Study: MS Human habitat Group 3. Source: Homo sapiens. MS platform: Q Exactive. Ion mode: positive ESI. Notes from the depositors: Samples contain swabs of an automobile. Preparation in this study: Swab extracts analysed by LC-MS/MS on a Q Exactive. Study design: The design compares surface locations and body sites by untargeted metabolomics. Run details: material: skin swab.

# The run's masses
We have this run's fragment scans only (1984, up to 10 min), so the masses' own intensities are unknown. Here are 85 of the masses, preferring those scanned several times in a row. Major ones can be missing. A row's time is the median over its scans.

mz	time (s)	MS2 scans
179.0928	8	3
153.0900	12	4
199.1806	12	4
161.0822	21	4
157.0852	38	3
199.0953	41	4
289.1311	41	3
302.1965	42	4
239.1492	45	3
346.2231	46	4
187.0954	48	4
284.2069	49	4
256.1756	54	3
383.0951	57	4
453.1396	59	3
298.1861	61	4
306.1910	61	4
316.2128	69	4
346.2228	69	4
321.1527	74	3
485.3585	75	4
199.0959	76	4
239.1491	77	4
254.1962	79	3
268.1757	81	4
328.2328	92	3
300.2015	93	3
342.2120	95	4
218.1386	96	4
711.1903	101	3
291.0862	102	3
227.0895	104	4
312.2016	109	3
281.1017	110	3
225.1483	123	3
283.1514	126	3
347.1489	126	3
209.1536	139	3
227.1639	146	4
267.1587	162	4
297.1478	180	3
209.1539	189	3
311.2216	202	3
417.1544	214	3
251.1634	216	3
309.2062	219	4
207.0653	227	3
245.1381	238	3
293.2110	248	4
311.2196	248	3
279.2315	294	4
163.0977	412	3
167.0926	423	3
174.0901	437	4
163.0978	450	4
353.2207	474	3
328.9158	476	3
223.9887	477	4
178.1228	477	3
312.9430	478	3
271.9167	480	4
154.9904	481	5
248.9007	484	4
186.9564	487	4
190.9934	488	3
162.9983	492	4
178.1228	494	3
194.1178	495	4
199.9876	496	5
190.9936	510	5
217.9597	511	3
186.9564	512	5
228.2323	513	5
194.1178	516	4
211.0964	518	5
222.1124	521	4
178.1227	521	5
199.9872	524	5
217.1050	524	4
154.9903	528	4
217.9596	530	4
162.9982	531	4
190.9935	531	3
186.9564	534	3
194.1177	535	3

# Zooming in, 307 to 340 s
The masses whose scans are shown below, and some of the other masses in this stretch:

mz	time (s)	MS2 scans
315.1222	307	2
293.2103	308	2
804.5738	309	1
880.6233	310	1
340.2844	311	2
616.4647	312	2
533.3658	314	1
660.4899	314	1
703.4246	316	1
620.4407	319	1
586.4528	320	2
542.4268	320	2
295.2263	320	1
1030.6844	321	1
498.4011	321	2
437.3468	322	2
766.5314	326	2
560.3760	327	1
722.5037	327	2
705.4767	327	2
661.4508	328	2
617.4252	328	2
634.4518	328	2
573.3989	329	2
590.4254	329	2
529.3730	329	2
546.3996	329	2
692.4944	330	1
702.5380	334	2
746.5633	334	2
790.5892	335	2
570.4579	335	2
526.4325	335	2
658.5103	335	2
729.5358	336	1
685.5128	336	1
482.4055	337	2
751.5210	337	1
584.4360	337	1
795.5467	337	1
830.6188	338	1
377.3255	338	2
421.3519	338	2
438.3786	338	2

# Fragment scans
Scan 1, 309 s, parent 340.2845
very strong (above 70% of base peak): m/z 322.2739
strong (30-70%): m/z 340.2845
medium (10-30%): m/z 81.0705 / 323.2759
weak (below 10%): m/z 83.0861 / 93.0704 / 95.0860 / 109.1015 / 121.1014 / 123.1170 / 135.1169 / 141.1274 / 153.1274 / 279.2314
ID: Likely the lipid NAE 18:2;O (C20H37NO3, [M+H]+). (p = 0.75).
Fragment ions:
  340.2845 = precursor
  322.2739 = C20H36NO2+
  279.2314 = C18H31O2+
  153.1274 = C10H17O+
  141.1274 = C9H17O+
  135.1169 = C10H15+
  123.1170 = C9H15+
  121.1014 = C9H13+
  109.1015 = C8H13+
  95.0860 = C7H11+
  93.0704 = C7H9+
  83.0861 = C6H11+
  81.0705 = C6H9+

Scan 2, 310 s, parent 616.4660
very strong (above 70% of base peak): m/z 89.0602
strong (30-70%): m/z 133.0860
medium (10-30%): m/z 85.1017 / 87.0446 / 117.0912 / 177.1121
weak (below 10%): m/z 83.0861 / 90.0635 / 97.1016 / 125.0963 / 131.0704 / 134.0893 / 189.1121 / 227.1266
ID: Tentatively CCCCCCCCCCOCCOCCOCCOCCOCCOCCOCCOCCOCCOCCO or a related isomer (C30H62O11, [M+NH4]+). (p = 0.58).
Fragment ions:
  189.1121 = C9H17O4+
  177.1121 = C8H17O4+
  131.0704 = C6H11O3+
  117.0912 = C6H13O2+
  97.1016 = C7H13+
  89.0602 = C4H9O2+
  87.0446 = C4H7O2+
  85.1017 = C6H13+
  83.0861 = C6H11+

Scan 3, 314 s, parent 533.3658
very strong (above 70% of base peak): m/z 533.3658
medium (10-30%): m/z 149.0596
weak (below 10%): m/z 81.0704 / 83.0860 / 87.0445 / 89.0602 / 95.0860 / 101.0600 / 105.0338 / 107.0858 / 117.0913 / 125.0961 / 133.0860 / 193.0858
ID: Tentatively CCCCCCCCCCOCCOCCOCCOCCOCCOCCOCCOCCO or a related isomer (C26H54O9, [M+Na]+). Another ion of the same compound would help confirm this. (p = 0.55).
Fragment ions:
  533.3658 = precursor
  193.0858 = C11H13O3+
  149.0596 = C9H9O2+
  117.0913 = C6H13O2+
  107.0858 = C8H11+
  105.0338 = C7H5O+
  101.0600 = C5H9O2+
  95.0860 = C7H11+
  89.0602 = C4H9O2+
  87.0445 = C4H7O2+
  83.0860 = C6H11+
  81.0704 = C6H9+

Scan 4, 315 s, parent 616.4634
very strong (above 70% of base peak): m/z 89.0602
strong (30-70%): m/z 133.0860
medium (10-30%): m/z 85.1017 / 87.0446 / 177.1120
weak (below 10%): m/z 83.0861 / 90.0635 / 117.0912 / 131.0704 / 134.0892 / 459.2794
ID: Tentatively CCCCCCCCCCOCCOCCOCCOCCOCCOCCOCCOCCOCCOCCO or a related isomer (C30H62O11, [M+NH4]+). (p = 0.59).
Fragment ions:
  459.2794 = C20H43O11+
  177.1120 = C8H17O4+
  131.0704 = C6H11O3+
  117.0912 = C6H13O2+
  89.0602 = C4H9O2+
  87.0446 = C4H7O2+
  85.1017 = C6H13+
  83.0861 = C6H11+

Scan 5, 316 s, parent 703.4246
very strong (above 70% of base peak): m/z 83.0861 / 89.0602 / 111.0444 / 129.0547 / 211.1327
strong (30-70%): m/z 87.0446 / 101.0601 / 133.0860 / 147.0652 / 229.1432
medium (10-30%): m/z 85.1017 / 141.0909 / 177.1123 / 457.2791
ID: Ion formula probably C36H63O13+. Another ion of the same compound would help confirm this. (p = 0.76).
Fragment ions:
  457.2791 = C24H41O8+
  229.1432 = C12H21O4+
  211.1327 = C12H19O3+
  177.1123 = C8H17O4+
  147.0652 = C6H11O4+
  141.0909 = C8H13O2+
  129.0547 = C6H9O3+
  111.0444 = C6H7O2+
  101.0601 = C5H9O2+
  89.0602 = C4H9O2+
  87.0446 = C4H7O2+
  85.1017 = C6H13+
  83.0861 = C6H11+

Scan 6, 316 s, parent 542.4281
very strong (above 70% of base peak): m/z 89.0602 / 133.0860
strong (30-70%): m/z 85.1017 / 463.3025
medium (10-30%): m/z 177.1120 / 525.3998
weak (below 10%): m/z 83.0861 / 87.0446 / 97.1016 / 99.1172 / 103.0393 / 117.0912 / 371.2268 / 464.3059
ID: Ion C27H60NO9+, likely [M+NH4]+ of C27H56O9; structure open. (p = 0.82).
Structure candidates for C27H56O9 [M+NH4]+, most likely first:
  CCCCCCCCCCCOCCOCCOCCOCCOCCOCCOCCOCCO (0.37)
  CC(C)CCCCCCCCOCCOCCOCCOCCOCCOCCOCCOCCO (in silico) (0.03)
  none of these (0.60)
Fragment ions:
  525.3998 = C27H57O9+
  371.2268 = C16H35O9+
  177.1120 = C8H17O4+
  117.0912 = C6H13O2+
  103.0393 = C4H7O3+
  99.1172 = C7H15+
  97.1016 = C7H13+
  89.0602 = C4H9O2+
  87.0446 = C4H7O2+
  85.1017 = C6H13+
  83.0861 = C6H11+

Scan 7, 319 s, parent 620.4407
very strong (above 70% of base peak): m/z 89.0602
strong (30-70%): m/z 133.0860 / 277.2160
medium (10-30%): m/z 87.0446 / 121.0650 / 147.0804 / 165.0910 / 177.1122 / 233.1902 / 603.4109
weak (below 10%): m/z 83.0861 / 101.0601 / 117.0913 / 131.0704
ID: Tentatively Igepal CA, CC(C)(C)CC(C)(C)c1ccc(OCCOCCOCCOCCOCCOCCOCCOCCOCCO)cc1 (C32H58O10, [M+NH4]+). (p = 0.53).
Structure candidates for C32H58O10 [M+NH4]+, most likely first:
  Igepal CA, CC(C)(C)CC(C)(C)c1ccc(OCCOCCOCCOCCOCCOCCOCCOCCOCCO)cc1 (0.53)
  CCCCCCCCc1ccc(OCCOCCOCCOCCOCCOCCOCCOCCOCCO)cc1 (0.13)
  none of these (0.34)
Fragment ions:
  603.4109 = C32H59O10+
  277.2160 = C18H29O2+
  233.1902 = C16H25O+
  177.1122 = C8H17O4+
  165.0910 = C10H13O2+
  147.0804 = C10H11O+
  131.0704 = C6H11O3+
  121.0650 = C8H9O+
  117.0913 = C6H13O2+
  101.0601 = C5H9O2+
  89.0602 = C4H9O2+
  87.0446 = C4H7O2+
  83.0861 = C6H11+

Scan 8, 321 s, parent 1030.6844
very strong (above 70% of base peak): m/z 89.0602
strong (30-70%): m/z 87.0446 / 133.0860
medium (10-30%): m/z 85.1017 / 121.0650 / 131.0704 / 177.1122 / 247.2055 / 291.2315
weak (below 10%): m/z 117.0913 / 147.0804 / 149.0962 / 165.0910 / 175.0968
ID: [M+NH4]+ of C51H96O19, probably CCCCCCCCCc1ccc(OCCOCCOCCOCCOCCOCCOCCOCCOCCOCCOCCOCCOCCOCCOCCOCCOCCOCCO)cc1. (p = 0.74).
Structure candidates for C51H96O19 [M+NH4]+, most likely first:
  CCCCCCCCCc1ccc(OCCOCCOCCOCCOCCOCCOCCOCCOCCOCCOCCOCCOCCOCCOCCOCCOCCOCCO)cc1 (0.74)
  none of these (0.26)
Fragment ions:
  291.2315 = C19H31O2+ from *CCOCCOc1ccc(CCCCCCCCC)cc1
  247.2055 = C17H27O+ from *CCOc1ccc(CCCCCCCCC)cc1
  177.1122 = C8H17O4+ from *CCOCCOCCOCCO
  175.0968 = C8H15O4+
  165.0910 = C10H13O2+
  149.0962 = C10H13O+
  147.0804 = C10H11O+
  131.0704 = C6H11O3+
  121.0650 = C8H9O+
  117.0913 = C6H13O2+
  89.0602 = C4H9O2+ from *CCOCCO
  87.0446 = C4H7O2+
  85.1017 = C6H13+ from *CCCCCC

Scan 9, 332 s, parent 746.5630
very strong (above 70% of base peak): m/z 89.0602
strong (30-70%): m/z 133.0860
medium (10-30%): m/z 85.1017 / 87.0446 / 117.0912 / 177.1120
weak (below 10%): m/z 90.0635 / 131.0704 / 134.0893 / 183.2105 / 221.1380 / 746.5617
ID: Tentatively CCCCCCCCCCCCCOCCOCCOCCOCCOCCOCCOCCOCCOCCOCCOCCOCCO or a related isomer (C37H76O13, [M+NH4]+). (p = 0.51).
Structure candidates for C37H76O13 [M+NH4]+, most likely first:
  CCCCCCCCCCCCCOCCOCCOCCOCCOCCOCCOCCOCCOCCOCCOCCOCCO (0.37)
  CC(C)CCCCCCCCCCOCCOCCOCCOCCOCCOCCOCCOCCOCCOCCOCCOCCO (0.04)
  none of these (0.59)
Fragment ions:
  746.5617 = precursor
  221.1380 = C10H21O5+
  183.2105 = C13H27+
  177.1120 = C8H17O4+
  131.0704 = C6H11O3+
  117.0912 = C6H13O2+
  89.0602 = C4H9O2+
  87.0446 = C4H7O2+
  85.1017 = C6H13+

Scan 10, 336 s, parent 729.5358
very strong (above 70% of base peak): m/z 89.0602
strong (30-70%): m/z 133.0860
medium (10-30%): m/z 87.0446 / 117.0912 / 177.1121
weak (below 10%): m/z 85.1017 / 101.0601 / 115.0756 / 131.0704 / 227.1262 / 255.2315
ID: Comes out with scan 9, and together they fit one molecule, C37H76O13, as [M+NH4]+ there and [M+H]+ here. So this ion is probably C37H77O13+.
Fragment ions:
  255.2315 = C16H31O2+
  177.1121 = C8H17O4+
  131.0704 = C6H11O3+
  117.0912 = C6H13O2+
  115.0756 = C6H11O2+
  101.0601 = C5H9O2+
  89.0602 = C4H9O2+
  87.0446 = C4H7O2+
  85.1017 = C6H13+

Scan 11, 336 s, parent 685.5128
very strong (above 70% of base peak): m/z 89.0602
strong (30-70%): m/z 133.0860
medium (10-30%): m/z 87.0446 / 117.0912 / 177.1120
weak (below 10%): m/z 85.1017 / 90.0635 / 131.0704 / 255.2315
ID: By mass alone: 117.0912 C6H13O2+, 89.0602 C4H9O2+, 87.0446 C4H7O2+, 85.1017 C6H13+. Possible markers: 89.0602 (polyethylene glycol unit).

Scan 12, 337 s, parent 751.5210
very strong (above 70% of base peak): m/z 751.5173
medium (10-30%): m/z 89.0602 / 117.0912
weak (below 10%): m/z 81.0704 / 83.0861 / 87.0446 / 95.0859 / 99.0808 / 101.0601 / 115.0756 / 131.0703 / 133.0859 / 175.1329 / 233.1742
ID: Appears at about the same time as scan 9, and together they fit one molecule, C37H76O13, as [M+NH4]+ there and [M+Na]+ here. From this scan alone: Formula candidates: C39H75O13+ 0.45. By mass alone: 117.0912 C6H13O2+, 115.0756 C6H11O2+, 101.0601 C5H9O2+, 99.0808 C6H11O+, 95.0859 C7H11+, 89.0602 C4H9O2+, 87.0446 C4H7O2+, 83.0861 C6H11+, 81.0704 C6H9+. Possible markers: 89.0602 (polyethylene glycol unit).

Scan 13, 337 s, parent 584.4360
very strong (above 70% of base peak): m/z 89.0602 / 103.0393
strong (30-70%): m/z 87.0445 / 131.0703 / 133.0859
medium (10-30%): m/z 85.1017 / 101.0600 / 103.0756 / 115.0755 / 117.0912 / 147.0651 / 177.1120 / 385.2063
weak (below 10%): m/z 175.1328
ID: Tentatively CCCCCCCCCCCCCOCCOCCOCCOCCOCCOCCOCCOCC(=O)O or a related isomer (C29H58O10, [M+NH4]+). (p = 0.50).
Structure candidates for C29H58O10 [M+NH4]+, most likely first:
  CCCCCCCCCCCCCOCCOCCOCCOCCOCCOCCOCCOCC(=O)O (0.41)
  none of these (0.59)
Fragment ions:
  385.2063 = C16H33O10+
  177.1120 = C8H17O4+
  175.1328 = C9H19O3+
  147.0651 = C6H11O4+
  131.0703 = C6H11O3+
  117.0912 = C6H13O2+
  115.0755 = C6H11O2+
  103.0756 = C5H11O2+
  103.0393 = C4H7O3+
  101.0600 = C5H9O2+
  89.0602 = C4H9O2+
  87.0445 = C4H7O2+
  85.1017 = C6H13+

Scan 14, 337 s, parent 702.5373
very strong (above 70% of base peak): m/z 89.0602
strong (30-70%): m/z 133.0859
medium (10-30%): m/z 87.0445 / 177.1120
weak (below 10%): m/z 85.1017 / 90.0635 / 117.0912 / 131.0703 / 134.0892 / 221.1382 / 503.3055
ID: Ion formula probably C35H76NO12+. (p = 0.58).
Structure candidates for C35H72O12 [M+NH4]+, most likely first:
  CCCCCCCCCCCCCOCCOCCOCCOCCOCCOCCOCCOCCOCCOCCOCCO (0.41)
  none of these (0.59)
Fragment ions:
  503.3055 = C22H47O12+
  221.1382 = C10H21O5+
  177.1120 = C8H17O4+
  131.0703 = C6H11O3+
  117.0912 = C6H13O2+
  89.0602 = C4H9O2+
  87.0445 = C4H7O2+
  85.1017 = C6H13+

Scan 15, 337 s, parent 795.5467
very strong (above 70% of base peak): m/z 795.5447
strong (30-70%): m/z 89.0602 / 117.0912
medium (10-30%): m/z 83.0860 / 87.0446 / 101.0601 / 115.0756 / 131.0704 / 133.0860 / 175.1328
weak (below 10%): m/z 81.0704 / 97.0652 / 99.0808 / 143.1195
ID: Ion formula probably C39H80NaO14+. Another ion of the same compound would help confirm this. (p = 0.67).
Fragment ions:
  795.5447 = precursor
  175.1328 = C9H19O3+
  131.0704 = C6H11O3+
  117.0912 = C6H13O2+
  115.0756 = C6H11O2+
  101.0601 = C5H9O2+
  99.0808 = C6H11O+
  97.0652 = C6H9O+
  89.0602 = C4H9O2+
  87.0446 = C4H7O2+
  83.0860 = C6H11+
  81.0704 = C6H9+

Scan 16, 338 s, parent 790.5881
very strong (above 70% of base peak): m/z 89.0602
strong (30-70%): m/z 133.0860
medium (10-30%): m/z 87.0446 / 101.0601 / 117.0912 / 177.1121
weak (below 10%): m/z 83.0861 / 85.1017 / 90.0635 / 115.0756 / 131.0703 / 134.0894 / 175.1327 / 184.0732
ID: Ion C39H84NO14+, likely [M+NH4]+ of C39H80O14; structure open. (p = 0.81).
Structure candidates for C39H80O14 [M+NH4]+, most likely first:
  CCCCCCCCCCCCCOCCOCCOCCOCCOCCOCCOCCOCCOCCOCCOCCOCCOCCO (0.45)
  CC(C)CCCCCCCCCCOCCOCCOCCOCCOCCOCCOCCOCCOCCOCCOCCOCCOCCO (0.05)
  none of these (0.50)
Fragment ions:
  177.1121 = C8H17O4+
  175.1327 = C9H19O3+
  131.0703 = C6H11O3+
  117.0912 = C6H13O2+
  115.0756 = C6H11O2+
  101.0601 = C5H9O2+
  89.0602 = C4H9O2+
  87.0446 = C4H7O2+
  85.1017 = C6H13+
  83.0861 = C6H11+

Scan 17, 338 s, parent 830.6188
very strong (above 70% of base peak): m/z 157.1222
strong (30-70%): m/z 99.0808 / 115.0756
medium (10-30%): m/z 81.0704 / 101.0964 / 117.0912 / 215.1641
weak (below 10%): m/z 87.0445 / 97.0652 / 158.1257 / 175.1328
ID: Ion formula probably C42H88NO14+. (p = 0.63).
Structure candidates for C42H84O14 [M+NH4]+, most likely first:
  C=CCOCC(C)OCC(C)OCC(C)OCC(C)OCC(C)OCC(C)OCC(C)OCC(C)OCC(C)OCC(C)OCC(C)OCC(C)OCC(C)O (in silico) (0.15)
  none of these (0.85)
Fragment ions:
  215.1641 = C12H23O3+
  175.1328 = C9H19O3+
  157.1222 = C9H17O2+
  117.0912 = C6H13O2+
  115.0756 = C6H11O2+
  101.0964 = C6H13O+
  99.0808 = C6H11O+
  97.0652 = C6H9O+
  87.0445 = C4H7O2+
  81.0704 = C6H9+

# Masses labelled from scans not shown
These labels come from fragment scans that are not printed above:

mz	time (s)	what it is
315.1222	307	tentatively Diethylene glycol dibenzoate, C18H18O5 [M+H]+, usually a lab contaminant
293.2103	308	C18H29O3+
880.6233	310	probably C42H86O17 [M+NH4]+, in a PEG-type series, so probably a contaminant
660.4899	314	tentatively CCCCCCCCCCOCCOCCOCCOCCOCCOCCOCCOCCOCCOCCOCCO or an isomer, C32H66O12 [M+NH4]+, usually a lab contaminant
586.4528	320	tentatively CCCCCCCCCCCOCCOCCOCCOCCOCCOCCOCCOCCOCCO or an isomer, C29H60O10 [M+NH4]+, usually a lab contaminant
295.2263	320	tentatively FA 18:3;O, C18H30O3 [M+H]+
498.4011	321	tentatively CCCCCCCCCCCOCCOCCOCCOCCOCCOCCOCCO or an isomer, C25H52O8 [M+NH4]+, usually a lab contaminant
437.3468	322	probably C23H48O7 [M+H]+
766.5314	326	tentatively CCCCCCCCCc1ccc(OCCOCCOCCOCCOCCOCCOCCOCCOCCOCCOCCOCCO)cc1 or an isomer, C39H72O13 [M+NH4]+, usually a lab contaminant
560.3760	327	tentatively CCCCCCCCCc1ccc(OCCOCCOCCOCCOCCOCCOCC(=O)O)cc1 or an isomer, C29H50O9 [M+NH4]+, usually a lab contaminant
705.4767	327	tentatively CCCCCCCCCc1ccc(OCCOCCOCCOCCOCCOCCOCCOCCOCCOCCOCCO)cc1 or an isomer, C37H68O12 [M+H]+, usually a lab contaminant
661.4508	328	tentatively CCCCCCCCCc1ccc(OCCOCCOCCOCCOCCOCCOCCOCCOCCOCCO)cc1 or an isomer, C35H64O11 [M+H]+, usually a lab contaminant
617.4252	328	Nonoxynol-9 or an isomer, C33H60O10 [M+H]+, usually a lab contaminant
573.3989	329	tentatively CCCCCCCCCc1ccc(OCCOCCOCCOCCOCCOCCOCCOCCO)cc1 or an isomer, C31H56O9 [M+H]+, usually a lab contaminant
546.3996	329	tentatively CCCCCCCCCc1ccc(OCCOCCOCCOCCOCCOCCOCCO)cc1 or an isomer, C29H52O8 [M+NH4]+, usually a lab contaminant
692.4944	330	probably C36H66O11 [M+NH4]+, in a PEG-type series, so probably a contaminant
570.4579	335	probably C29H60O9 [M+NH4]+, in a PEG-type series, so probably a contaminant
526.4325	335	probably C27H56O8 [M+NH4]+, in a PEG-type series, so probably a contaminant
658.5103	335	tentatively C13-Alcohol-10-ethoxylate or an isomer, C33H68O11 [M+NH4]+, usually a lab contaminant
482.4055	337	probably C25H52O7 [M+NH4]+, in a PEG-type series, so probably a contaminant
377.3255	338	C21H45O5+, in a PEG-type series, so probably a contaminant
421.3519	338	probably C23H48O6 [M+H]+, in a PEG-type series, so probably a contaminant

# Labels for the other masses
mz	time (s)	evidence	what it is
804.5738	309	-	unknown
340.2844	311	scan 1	likely NAE 18:2;O, C20H37NO3 [M+H]+
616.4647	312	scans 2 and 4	tentatively CCCCCCCCCCOCCOCCOCCOCCOCCOCCOCCOCCOCCOCCO or an isomer, C30H62O11 [M+NH4]+, usually a lab contaminant
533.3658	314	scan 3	tentatively CCCCCCCCCCOCCOCCOCCOCCOCCOCCOCCOCCO or an isomer, C26H54O9 [M+Na]+, usually a lab contaminant
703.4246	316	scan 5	tentatively C36H63O13+
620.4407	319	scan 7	tentatively Igepal CA, C32H58O10 [M+NH4]+, usually a lab contaminant
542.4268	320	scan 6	probably C27H56O9 [M+NH4]+
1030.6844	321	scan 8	likely CCCCCCCCCc1ccc(OCCOCCOCCOCCOCCOCCOCCOCCOCCOCCOCCOCCOCCOCCOCCOCCOCCOCCO)cc1, C51H96O19 [M+NH4]+, usually a lab contaminant
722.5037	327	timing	probably [M+NH4]+ of the molecule that gives 705.4767 (C37H68O12), usually a lab contaminant
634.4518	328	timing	probably [M+NH4]+ of the molecule that gives 617.4252 (Nonoxynol-9 or an isomer), usually a lab contaminant
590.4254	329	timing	probably [M+NH4]+ of the molecule that gives 573.3989 (tentatively CCCCCCCCCc1ccc(OCCOCCOCCOCCOCCOCCOCCOCCO)cc1 or an isomer), usually a lab contaminant
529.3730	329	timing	probably [M+H]+ of the molecule that gives 546.3996 (tentatively CCCCCCCCCc1ccc(OCCOCCOCCOCCOCCOCCOCCO)cc1 or an isomer), usually a lab contaminant
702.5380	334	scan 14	tentatively C35H76NO12+
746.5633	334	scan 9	tentatively CCCCCCCCCCCCCOCCOCCOCCOCCOCCOCCOCCOCCOCCOCCOCCOCCO or an isomer, C37H76O13 [M+NH4]+, usually a lab contaminant
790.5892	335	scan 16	probably C39H80O14 [M+NH4]+
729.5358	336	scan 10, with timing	probably [M+H]+ of the molecule that gives 746.5633 (C37H76O13), usually a lab contaminant
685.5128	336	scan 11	unknown
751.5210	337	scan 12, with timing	probably [M+Na]+ of the molecule that gives 746.5633 (C37H76O13), usually a lab contaminant
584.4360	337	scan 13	tentatively CCCCCCCCCCCCCOCCOCCOCCOCCOCCOCCOCCOCC(=O)O or an isomer, C29H58O10 [M+NH4]+, usually a lab contaminant
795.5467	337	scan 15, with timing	probably [M+Na]+ of the molecule that gives 790.5892 (C39H80O14)
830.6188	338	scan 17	tentatively C42H88NO14+
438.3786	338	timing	probably [M+NH4]+ of the molecule that gives 421.3519 (C23H48O6), in a PEG-type series, so probably a contaminant

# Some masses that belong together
- At 327 s, 2 masses probably come from one molecule, tentatively CCCCCCCCCc1ccc(OCCOCCOCCOCCOCCOCCOCCOCCOCCOCCOCCO)cc1 or an isomer (C37H68O12), usually a lab contaminant: 705.4767 [M+H]+ and 722.5037 [M+NH4]+.
- At 328 s, 2 masses probably come from one molecule, Nonoxynol-9 or an isomer (C33H60O10), usually a lab contaminant: 617.4252 [M+H]+ and 634.4518 [M+NH4]+.
- At 329 s, 2 masses probably come from one molecule, tentatively CCCCCCCCCc1ccc(OCCOCCOCCOCCOCCOCCOCCOCCO)cc1 or an isomer (C31H56O9), usually a lab contaminant: 573.3989 [M+H]+ and 590.4254 [M+NH4]+.
- At 329 s, 2 masses probably come from one molecule, tentatively CCCCCCCCCc1ccc(OCCOCCOCCOCCOCCOCCOCCO)cc1 or an isomer (C29H52O8), usually a lab contaminant: 546.3996 [M+NH4]+ and 529.3730 [M+H]+.
- At 334 s, 3 masses probably come from one molecule, tentatively CCCCCCCCCCCCCOCCOCCOCCOCCOCCOCCOCCOCCOCCOCCOCCOCCO or an isomer (C37H76O13), usually a lab contaminant: 746.5633 [M+NH4]+, 729.5358 [M+H]+ and 751.5210 [M+Na]+.
- At 335 s, 2 masses probably come from one molecule, C39H80O14: 790.5892 [M+NH4]+ and 795.5467 [M+Na]+.
- At 338 s, 2 masses probably come from one molecule, C23H48O6, in a PEG-type series, so probably a contaminant: 421.3519 [M+H]+ and 438.3786 [M+NH4]+.